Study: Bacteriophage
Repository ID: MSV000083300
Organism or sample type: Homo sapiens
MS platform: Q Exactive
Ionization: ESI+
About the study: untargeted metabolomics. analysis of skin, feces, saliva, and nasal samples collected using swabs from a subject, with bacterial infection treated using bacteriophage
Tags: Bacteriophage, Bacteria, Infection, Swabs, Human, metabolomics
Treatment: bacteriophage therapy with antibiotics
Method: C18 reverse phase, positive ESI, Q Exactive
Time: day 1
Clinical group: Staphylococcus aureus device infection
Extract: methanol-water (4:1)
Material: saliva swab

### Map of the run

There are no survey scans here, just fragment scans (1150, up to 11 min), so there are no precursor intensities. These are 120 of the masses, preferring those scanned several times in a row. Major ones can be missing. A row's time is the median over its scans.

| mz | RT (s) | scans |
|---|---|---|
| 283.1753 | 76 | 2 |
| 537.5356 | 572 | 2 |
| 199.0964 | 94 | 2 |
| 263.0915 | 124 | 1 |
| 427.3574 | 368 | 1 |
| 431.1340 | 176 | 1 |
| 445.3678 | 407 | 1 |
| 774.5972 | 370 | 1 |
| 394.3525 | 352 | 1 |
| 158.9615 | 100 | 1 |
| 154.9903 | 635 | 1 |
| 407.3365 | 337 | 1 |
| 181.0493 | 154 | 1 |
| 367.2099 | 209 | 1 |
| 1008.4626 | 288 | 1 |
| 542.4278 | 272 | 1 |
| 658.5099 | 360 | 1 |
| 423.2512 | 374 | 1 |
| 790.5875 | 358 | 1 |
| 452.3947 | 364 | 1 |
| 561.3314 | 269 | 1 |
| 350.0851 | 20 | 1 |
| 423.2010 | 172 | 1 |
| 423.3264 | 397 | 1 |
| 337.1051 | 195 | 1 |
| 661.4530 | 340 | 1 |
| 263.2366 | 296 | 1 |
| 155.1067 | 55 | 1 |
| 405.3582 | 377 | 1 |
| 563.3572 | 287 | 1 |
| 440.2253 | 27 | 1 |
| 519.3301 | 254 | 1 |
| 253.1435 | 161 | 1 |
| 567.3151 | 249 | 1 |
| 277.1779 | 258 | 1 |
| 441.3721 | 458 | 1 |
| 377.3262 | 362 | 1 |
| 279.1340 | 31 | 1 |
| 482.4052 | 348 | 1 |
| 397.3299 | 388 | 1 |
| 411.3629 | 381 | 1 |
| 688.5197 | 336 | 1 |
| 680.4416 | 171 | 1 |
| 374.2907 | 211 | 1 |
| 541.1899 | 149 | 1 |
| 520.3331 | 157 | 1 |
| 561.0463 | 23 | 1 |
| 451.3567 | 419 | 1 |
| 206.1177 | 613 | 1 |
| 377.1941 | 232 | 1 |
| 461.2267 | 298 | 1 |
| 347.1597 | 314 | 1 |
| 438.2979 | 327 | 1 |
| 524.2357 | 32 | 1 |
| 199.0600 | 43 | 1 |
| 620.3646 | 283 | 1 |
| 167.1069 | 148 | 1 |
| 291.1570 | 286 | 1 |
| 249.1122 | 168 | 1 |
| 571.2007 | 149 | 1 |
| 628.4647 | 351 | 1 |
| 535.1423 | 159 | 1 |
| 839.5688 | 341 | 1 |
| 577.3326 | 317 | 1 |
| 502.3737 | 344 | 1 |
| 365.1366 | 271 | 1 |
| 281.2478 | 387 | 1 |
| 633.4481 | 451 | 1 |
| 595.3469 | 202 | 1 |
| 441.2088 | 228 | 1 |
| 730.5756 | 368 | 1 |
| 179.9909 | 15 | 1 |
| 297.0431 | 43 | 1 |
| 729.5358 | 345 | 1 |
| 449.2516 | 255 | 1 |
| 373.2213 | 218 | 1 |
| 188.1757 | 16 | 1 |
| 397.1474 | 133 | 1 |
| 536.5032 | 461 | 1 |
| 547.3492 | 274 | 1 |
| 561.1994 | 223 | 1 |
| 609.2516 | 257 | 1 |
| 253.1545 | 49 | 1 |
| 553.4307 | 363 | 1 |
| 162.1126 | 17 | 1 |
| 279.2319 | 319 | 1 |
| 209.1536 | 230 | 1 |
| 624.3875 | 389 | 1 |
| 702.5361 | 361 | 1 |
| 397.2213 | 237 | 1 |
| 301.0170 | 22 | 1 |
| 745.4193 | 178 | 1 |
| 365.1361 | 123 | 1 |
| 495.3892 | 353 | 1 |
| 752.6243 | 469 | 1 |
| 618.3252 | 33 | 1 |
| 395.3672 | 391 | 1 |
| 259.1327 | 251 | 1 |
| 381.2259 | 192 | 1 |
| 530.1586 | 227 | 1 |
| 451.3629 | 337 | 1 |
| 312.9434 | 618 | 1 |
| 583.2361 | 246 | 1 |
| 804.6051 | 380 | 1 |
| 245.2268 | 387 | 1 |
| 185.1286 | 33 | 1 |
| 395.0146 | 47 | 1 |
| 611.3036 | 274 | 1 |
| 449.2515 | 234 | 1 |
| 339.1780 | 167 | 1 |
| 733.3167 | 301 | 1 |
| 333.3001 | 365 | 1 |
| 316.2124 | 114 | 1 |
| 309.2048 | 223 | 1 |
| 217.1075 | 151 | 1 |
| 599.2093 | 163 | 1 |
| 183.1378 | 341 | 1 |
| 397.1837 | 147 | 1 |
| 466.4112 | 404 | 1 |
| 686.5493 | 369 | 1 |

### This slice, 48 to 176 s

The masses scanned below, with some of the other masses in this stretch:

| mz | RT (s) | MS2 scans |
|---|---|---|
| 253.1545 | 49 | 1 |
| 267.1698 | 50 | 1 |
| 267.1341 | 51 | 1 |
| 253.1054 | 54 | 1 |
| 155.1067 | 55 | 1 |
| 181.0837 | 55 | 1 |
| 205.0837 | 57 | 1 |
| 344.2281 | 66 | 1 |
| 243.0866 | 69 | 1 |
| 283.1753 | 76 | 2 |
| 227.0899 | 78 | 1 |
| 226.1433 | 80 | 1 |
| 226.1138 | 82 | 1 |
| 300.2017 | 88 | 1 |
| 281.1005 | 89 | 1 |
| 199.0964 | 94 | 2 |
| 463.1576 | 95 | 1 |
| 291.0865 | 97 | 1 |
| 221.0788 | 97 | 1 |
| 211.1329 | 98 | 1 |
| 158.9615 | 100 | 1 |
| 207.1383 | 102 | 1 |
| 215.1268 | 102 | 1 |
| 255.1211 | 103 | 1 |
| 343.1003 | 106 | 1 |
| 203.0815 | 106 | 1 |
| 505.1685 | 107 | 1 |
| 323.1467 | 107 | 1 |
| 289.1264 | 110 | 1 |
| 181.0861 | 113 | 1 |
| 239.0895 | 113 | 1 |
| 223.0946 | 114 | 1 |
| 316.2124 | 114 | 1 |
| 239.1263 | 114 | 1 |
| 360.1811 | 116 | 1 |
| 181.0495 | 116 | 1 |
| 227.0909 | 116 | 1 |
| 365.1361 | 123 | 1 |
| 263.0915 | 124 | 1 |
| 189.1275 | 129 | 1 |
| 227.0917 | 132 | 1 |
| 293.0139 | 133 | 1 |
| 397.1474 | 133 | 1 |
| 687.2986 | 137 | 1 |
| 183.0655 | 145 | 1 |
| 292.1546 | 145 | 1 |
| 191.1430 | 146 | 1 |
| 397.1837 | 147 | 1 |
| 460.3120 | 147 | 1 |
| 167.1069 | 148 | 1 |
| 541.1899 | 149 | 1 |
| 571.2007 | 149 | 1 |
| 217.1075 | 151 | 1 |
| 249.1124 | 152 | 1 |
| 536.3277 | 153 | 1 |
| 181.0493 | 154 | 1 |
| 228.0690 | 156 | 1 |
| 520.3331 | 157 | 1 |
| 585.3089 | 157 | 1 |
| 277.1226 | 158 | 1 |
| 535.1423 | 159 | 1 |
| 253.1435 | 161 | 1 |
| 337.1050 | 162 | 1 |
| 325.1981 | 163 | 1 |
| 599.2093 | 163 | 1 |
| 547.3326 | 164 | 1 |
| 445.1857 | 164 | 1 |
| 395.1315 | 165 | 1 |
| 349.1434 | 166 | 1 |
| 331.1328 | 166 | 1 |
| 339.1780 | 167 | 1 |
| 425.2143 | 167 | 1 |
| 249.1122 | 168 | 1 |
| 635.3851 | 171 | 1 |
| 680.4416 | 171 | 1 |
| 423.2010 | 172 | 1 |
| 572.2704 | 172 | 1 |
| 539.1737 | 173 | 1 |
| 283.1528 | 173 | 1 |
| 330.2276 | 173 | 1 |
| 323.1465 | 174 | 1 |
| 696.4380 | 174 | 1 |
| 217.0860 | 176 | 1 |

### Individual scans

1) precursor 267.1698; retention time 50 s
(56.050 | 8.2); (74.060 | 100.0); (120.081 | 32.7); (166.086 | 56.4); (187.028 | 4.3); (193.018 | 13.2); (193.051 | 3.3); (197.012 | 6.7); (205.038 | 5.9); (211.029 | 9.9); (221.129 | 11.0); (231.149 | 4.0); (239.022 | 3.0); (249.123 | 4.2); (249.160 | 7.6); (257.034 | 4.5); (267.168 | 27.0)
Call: Ion formula probably C14H23N2O3+. This scan alone may not settle the call.

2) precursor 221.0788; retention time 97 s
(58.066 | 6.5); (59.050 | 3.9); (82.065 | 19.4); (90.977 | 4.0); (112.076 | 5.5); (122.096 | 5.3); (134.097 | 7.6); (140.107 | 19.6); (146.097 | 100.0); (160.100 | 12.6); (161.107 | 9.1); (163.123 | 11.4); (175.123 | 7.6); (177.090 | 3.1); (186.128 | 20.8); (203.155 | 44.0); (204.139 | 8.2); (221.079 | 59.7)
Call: Ion formula probably C10H14NaO4+. This ion alone may not settle the call. Some main peaks are unassigned, so the spectrum may be mixed.

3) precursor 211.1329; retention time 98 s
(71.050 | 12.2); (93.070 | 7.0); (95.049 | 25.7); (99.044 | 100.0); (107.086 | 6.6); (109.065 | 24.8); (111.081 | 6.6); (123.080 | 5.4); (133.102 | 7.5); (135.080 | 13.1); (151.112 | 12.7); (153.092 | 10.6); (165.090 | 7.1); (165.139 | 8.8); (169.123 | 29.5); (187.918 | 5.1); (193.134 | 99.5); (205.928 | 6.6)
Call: Ion C12H19O3+, likely [M+H]+ of C12H18O3; structure open.

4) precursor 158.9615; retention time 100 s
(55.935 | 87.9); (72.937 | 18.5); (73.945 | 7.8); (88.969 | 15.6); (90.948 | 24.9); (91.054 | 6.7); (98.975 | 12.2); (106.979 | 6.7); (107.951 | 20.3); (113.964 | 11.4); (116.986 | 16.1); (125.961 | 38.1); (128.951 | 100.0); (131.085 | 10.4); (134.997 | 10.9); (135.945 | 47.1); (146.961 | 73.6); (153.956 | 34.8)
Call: Reads as salt cluster ion.

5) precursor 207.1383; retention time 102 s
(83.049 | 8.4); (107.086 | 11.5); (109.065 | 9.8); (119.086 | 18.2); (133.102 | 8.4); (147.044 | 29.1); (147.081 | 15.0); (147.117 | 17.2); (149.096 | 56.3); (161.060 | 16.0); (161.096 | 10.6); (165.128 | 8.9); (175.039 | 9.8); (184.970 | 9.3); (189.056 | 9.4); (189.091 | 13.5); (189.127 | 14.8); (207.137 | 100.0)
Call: Ion C13H19O2+, likely [M+H]+ of C13H18O2; structure open.

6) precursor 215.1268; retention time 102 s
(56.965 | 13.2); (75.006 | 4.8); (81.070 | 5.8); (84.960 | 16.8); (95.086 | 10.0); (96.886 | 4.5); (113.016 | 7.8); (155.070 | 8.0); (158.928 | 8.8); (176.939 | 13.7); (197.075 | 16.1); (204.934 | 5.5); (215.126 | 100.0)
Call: Reads as inorganic or metal-containing ion. This scan alone may not settle the call.

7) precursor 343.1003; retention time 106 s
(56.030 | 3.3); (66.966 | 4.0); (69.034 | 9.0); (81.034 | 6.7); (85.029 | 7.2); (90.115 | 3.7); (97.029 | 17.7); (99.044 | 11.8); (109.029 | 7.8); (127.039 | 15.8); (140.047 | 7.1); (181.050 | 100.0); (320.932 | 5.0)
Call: Fragments: 181.050 C9H9O4+, 127.039 C6H7O3+, 99.044 C5H7O2+, 97.029 C5H5O2+. Tentatively COc1cc(C(=O)OCC2OC(O)C(O)C(O)C2O)cc(OC)c1O or a related isomer (C15H20O10, [M+H-H2O]+).

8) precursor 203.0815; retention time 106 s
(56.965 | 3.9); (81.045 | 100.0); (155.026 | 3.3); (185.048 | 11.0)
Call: Ion formula probably C11H11N2O2+.
Possible structures for C11H10N2O2 [M+H]+ (probability):
  1H-imidazol-5-ylmethyl benzoate, O=C(OCc1cnc[nH]1)c1ccccc1 (0.16)
  not listed (0.84)

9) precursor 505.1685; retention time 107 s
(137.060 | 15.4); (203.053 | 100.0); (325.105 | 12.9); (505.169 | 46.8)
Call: Tentatively Hovetrichoside A, COc1cc(C(CO)C(OC2OC(CO)C(O)C(O)C2O)c2ccc(O)c(OC)c2)ccc1O or a related isomer (C23H30O11, [M+Na]+).

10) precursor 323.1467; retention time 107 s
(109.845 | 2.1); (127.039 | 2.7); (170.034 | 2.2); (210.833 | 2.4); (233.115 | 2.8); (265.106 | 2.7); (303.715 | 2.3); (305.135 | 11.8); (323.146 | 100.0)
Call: Fragment formulas: 305.135 C15H22NaO5+, 265.106 C12H18NaO5+, 233.115 C12H18NaO3+, 127.039 C6H7O3+. Ion formula probably C15H24NaO6+.

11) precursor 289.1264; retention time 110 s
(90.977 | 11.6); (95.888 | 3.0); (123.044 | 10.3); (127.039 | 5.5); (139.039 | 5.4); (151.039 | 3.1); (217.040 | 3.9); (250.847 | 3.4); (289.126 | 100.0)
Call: Ion formula probably C11H22NaO7+. This ion alone may not settle the call.

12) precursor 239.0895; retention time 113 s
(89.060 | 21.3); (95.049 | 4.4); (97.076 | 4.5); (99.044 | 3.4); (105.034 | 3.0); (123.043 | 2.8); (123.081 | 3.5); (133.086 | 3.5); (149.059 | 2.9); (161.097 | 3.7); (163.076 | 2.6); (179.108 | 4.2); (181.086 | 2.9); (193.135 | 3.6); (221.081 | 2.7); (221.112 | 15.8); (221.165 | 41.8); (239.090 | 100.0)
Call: The ion is C10H16NaO5+. This scan alone may not settle the call.

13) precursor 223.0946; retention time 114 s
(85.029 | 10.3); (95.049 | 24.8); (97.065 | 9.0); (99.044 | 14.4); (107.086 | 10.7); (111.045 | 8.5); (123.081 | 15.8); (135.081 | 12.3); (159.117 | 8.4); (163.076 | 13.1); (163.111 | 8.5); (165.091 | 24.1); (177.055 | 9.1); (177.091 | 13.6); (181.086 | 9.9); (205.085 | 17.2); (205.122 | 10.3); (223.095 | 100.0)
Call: Precursor loses H2O to 205.085. Fragments with one fitting formula: 123.081 C8H11O+, 107.086 C8H11+, 99.044 C5H7O2+, 95.049 C6H7O+, 85.029 C4H5O2+.

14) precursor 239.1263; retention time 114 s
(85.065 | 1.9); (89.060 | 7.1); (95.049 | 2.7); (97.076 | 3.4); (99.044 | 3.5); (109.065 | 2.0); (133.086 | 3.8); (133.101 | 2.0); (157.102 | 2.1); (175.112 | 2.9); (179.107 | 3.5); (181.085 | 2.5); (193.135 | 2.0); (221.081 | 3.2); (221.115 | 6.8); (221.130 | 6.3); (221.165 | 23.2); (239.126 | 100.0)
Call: Fragment formulas: 221.115 C11H18NaO3+, 179.107 C11H15O2+, 133.086 C6H13O3+, 89.060 C4H9O2+. Ion formula probably C11H20NaO4+.

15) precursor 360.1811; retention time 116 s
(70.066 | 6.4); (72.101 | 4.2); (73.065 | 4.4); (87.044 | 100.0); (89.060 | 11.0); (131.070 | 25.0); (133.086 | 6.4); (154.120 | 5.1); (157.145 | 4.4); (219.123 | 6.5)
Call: Formula candidates: C20H26NO5+ 0.88. Assuming C20H26NO5+: assigned ions: 219.123 C10H19O5+, 131.070 C6H11O3+, 87.044 C4H7O2+.

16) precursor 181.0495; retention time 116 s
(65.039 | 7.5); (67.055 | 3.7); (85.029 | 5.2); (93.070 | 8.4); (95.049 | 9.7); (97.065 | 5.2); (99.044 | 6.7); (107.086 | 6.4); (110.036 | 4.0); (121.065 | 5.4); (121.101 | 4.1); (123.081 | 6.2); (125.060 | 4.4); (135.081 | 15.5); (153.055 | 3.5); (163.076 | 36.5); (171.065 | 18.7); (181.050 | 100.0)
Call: The ion is C9H9O4+.

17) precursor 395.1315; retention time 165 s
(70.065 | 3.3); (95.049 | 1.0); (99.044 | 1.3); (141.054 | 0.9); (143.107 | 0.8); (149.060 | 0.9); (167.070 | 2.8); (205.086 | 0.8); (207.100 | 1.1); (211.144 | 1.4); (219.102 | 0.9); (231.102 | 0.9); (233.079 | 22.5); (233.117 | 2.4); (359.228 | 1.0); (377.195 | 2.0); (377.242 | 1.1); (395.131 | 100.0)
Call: Precursor loses C6H10O5 to 233.079. Fragments with one fitting formula: 99.044 C5H7O2+, 70.065 C4H8N+.

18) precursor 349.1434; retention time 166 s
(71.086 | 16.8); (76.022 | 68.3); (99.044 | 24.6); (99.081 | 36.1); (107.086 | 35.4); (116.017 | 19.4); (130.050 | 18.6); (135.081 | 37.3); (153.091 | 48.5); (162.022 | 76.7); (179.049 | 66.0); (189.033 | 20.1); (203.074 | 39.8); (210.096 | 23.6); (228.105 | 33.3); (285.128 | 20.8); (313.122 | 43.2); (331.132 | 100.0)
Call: Assigned ions: 331.132 C14H23N2O5S+, 162.022 C5H8NO3S+, 153.091 C9H13O2+, 76.022 C2H6NS+. Ion C14H25N2O6S+, likely [M+H]+ of C14H24N2O6S; structure open.
Possible structures for C14H24N2O6S [M+H]+ (probability):
  CCCCCC(=O)C(CC(=O)O)SCC(N)C(=O)NCC(=O)O (in silico) (0.10)
  not listed (0.90)

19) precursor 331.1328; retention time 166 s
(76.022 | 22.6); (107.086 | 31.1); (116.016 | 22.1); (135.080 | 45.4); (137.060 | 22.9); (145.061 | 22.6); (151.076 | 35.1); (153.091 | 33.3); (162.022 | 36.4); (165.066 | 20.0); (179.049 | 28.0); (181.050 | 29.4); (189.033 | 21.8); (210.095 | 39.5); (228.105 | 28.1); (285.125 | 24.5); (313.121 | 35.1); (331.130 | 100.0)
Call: Elutes with scan 18, and the two masses fit one molecule, C14H24N2O6S, as [M+H]+ there and [M+H-H2O]+ here. From this scan alone: Formula candidates: C14H23N2O5S+ 0.42. Fragments with one fitting formula: 151.076 C9H11O2+, 145.061 C5H9N2O3+, 107.086 C8H11+.

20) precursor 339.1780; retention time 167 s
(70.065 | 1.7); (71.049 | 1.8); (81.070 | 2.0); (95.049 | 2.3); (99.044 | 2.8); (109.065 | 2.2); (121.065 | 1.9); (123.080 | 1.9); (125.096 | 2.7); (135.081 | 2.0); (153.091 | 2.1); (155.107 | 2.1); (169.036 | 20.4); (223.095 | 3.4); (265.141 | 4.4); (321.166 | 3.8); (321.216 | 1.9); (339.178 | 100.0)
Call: Ion C16H28NaO6+, likely [M+Na]+ of C16H28O6; structure open. This scan alone may not settle the call.
Possible structures for C16H28O6 [M+Na]+ (probability):
  CCCC(O)CC1CC(O)C=CC(O)C(O)C(C)(C)C(=O)O1 (0.10)
  not listed (0.90)

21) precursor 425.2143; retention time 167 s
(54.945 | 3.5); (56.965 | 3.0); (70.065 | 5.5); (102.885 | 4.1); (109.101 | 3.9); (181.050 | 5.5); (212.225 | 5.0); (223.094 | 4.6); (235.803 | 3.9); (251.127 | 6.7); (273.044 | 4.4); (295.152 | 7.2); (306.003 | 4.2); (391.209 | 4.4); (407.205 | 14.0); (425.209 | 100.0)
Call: Precursor loses H2O to 407.205. Fragments with one fitting formula: 109.101 C8H13+, 70.065 C4H8N+.

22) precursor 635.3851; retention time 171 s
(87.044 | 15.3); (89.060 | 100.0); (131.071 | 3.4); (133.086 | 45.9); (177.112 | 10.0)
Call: [M+H]+ of C28H58O15, probably HO-PEG14-OH, OCCOCCOCCOCCOCCOCCOCCOCCOCCOCCOCCOCCOCCOCCO. Class: Organooxygen compounds.
Possible structures for C28H58O15 [M+H]+ (probability):
  HO-PEG14-OH, OCCOCCOCCOCCOCCOCCOCCOCCOCCOCCOCCOCCOCCOCCO (0.83)
  not listed (0.17)

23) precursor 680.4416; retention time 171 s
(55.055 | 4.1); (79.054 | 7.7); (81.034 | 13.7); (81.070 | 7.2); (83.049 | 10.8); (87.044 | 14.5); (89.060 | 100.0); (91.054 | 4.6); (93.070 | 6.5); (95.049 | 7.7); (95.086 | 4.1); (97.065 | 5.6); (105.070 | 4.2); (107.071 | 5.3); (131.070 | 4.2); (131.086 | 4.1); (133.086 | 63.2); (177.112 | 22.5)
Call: Fragments: 133.086 C6H13O3+, 89.060 C4H9O2+. Tentatively OCCOCCOCCOCCOCCOCCOCCCCOCCOCCOCCOCCOCCOCCOCCO or a related isomer (C30H62O15, [M+NH4]+). Class: Organooxygen compounds.

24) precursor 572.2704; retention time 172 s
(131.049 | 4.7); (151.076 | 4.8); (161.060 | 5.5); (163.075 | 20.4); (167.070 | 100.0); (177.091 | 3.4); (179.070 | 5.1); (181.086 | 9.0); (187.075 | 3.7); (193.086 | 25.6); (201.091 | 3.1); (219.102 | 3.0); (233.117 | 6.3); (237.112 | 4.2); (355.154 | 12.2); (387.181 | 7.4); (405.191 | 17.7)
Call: Fragments: 405.191 C22H29O7+, 193.086 C11H13O3+, 167.070 C9H11O3+, 163.075 C10H11O2+. Tentatively Ssioriside, COc1cc(CC(CO)C(COC2OCC(O)C(O)C2O)Cc2cc(OC)c(O)c(OC)c2)cc(OC)c1O or a related isomer (C27H38O12, [M+NH4]+).

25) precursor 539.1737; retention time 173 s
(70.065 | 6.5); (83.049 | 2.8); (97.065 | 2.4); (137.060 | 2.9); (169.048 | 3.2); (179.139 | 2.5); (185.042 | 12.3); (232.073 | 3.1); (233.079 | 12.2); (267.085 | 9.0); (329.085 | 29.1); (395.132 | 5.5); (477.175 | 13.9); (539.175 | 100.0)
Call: Fragments with one fitting formula: 137.060 C8H9O2+, 97.065 C6H9O+, 83.049 C5H7O+, 70.065 C4H8N+.

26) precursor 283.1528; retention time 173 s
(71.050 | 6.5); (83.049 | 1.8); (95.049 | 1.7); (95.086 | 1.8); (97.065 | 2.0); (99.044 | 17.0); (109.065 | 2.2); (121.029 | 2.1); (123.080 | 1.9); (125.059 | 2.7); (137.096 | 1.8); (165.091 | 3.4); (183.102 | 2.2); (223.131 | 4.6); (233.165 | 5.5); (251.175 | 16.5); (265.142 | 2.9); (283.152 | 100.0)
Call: Precursor loses H2O to 265.142, C2H4O2 to 223.131, C6H10O4 to 137.096. Fragments with one fitting formula: 123.080 C8H11O+, 109.065 C7H9O+, 99.044 C5H7O2+, 97.065 C6H9O+, 71.050 C4H7O+.

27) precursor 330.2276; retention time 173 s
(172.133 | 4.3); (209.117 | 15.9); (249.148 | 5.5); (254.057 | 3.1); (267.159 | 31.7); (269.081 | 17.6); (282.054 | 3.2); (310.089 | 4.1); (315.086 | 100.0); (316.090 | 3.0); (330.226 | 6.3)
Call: The ion is C17H32NO5+. This scan alone may not settle the call. Some main peaks are unassigned, so the spectrum may be mixed.

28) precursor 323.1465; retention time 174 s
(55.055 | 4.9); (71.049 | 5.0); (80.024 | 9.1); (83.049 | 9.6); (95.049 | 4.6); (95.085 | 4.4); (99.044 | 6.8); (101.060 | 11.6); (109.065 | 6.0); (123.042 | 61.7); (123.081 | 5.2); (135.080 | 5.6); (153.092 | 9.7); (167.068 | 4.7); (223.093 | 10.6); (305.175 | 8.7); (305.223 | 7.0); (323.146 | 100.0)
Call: Peaks explained: 153.092 C9H13O2+, 123.042 C5H8NaO2+, 101.060 C5H9O2+, 83.049 C5H7O+. Ion C15H24NaO6+, likely [M+Na]+ of C15H24O6; structure open.

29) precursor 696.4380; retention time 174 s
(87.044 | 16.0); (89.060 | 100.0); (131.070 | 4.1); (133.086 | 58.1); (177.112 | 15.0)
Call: [M+NH4]+ of C30H62O16, probably HO-PEG15-OH, OCCOCCOCCOCCOCCOCCOCCOCCOCCOCCOCCOCCOCCOCCOCCO.
Possible structures for C30H62O16 [M+NH4]+ (probability):
  HO-PEG15-OH, OCCOCCOCCOCCOCCOCCOCCOCCOCCOCCOCCOCCOCCOCCOCCO (0.89)
  not listed (0.11)

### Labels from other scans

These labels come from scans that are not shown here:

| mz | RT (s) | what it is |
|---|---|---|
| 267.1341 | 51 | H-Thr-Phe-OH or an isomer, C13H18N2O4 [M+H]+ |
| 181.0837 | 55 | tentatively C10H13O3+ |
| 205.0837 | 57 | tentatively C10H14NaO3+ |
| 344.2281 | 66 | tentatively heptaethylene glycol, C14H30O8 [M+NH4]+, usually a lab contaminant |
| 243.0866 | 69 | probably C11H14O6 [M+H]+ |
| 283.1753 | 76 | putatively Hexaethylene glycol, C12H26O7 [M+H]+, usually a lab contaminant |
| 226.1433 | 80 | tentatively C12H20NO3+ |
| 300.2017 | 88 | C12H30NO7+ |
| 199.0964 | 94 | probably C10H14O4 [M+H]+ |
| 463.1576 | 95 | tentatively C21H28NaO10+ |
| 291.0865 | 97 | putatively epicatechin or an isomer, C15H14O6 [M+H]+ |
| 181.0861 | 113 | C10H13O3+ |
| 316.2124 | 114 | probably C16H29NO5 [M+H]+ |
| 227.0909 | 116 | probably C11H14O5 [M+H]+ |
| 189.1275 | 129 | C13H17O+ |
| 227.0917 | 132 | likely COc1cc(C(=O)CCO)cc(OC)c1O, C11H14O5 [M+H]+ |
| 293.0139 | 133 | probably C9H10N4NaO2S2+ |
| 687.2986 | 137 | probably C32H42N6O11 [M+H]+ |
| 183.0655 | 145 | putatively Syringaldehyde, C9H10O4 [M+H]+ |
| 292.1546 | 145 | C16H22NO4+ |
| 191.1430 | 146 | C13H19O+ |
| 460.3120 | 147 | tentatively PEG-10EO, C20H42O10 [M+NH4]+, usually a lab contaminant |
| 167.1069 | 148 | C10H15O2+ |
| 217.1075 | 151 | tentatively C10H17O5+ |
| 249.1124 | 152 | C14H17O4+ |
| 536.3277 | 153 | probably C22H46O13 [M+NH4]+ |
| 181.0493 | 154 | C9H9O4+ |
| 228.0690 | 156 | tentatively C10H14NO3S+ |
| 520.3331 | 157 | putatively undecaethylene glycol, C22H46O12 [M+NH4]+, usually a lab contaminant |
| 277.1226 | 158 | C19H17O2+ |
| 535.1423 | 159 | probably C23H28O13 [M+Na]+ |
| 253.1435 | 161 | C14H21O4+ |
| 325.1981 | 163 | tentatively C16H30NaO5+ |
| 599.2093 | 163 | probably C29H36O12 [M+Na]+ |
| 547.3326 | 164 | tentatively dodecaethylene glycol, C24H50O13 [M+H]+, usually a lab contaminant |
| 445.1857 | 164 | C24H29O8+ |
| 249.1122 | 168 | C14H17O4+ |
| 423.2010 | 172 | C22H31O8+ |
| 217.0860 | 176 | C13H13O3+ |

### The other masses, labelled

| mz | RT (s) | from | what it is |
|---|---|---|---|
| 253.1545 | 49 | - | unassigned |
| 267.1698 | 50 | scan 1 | tentatively C14H23N2O3+ |
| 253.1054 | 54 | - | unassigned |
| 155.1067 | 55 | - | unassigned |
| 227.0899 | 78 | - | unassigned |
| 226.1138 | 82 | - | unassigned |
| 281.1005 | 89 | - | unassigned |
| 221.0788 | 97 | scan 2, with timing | probably [M+Na]+ of the molecule that gives 199.0964 (C10H14O4) |
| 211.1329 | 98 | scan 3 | probably C12H18O3 [M+H]+ |
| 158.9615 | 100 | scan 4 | probably a salt cluster ion |
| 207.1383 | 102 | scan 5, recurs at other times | probably C13H18O2 [M+H]+ (perhaps background, or a peak's tail) |
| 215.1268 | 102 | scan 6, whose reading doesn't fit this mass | unassigned |
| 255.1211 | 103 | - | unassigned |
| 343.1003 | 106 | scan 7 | tentatively COc1cc(C(=O)OCC2OC(O)C(O)C(O)C2O)cc(OC)c1O or an isomer, C15H20O10 [M+H-H2O]+ |
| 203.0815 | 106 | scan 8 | tentatively C11H11N2O2+ |
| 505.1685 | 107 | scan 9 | tentatively Hovetrichoside A or an isomer, C23H30O11 [M+Na]+ |
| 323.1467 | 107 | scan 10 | tentatively C15H24NaO6+ |
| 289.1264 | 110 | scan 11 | tentatively C11H22NaO7+ |
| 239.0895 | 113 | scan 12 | probably C10H16NaO5+ |
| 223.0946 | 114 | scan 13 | unassigned |
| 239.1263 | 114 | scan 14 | tentatively C11H20NaO4+ |
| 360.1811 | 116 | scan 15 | unassigned |
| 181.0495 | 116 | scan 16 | probably C9H9O4+ |
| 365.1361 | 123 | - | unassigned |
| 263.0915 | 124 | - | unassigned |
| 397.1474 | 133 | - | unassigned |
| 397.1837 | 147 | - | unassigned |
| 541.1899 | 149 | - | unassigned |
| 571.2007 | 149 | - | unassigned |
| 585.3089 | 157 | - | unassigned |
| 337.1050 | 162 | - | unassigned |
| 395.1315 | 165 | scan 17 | unassigned |
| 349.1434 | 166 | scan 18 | probably C14H24N2O6S [M+H]+ |
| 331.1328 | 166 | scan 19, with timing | probably [M+H-H2O]+ of the molecule that gives 349.1434 (C14H24N2O6S) |
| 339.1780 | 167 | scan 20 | probably C16H28O6 [M+Na]+ |
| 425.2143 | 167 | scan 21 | unassigned |
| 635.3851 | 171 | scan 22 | likely HO-PEG14-OH, C28H58O15 [M+H]+, usually a lab contaminant |
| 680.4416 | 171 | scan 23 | tentatively OCCOCCOCCOCCOCCOCCOCCCCOCCOCCOCCOCCOCCOCCOCCO or an isomer, C30H62O15 [M+NH4]+, usually a lab contaminant |
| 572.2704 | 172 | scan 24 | tentatively Ssioriside or an isomer, C27H38O12 [M+NH4]+ |
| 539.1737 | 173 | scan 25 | unassigned |
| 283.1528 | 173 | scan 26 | unassigned |
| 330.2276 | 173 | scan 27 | probably C17H32NO5+ (the spectrum may be mixed) |
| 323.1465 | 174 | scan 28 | probably C15H24O6 [M+Na]+ |
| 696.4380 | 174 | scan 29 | likely HO-PEG15-OH, C30H62O16 [M+NH4]+, usually a lab contaminant |

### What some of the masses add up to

- At 94 s, 2 masses probably come from one molecule, C10H14O4: 199.0964 [M+H]+ and 221.0788 [M+Na]+.
- At 166 s, 2 masses probably come from one molecule, C14H24N2O6S: 349.1434 [M+H]+ and 331.1328 [M+H-H2O]+.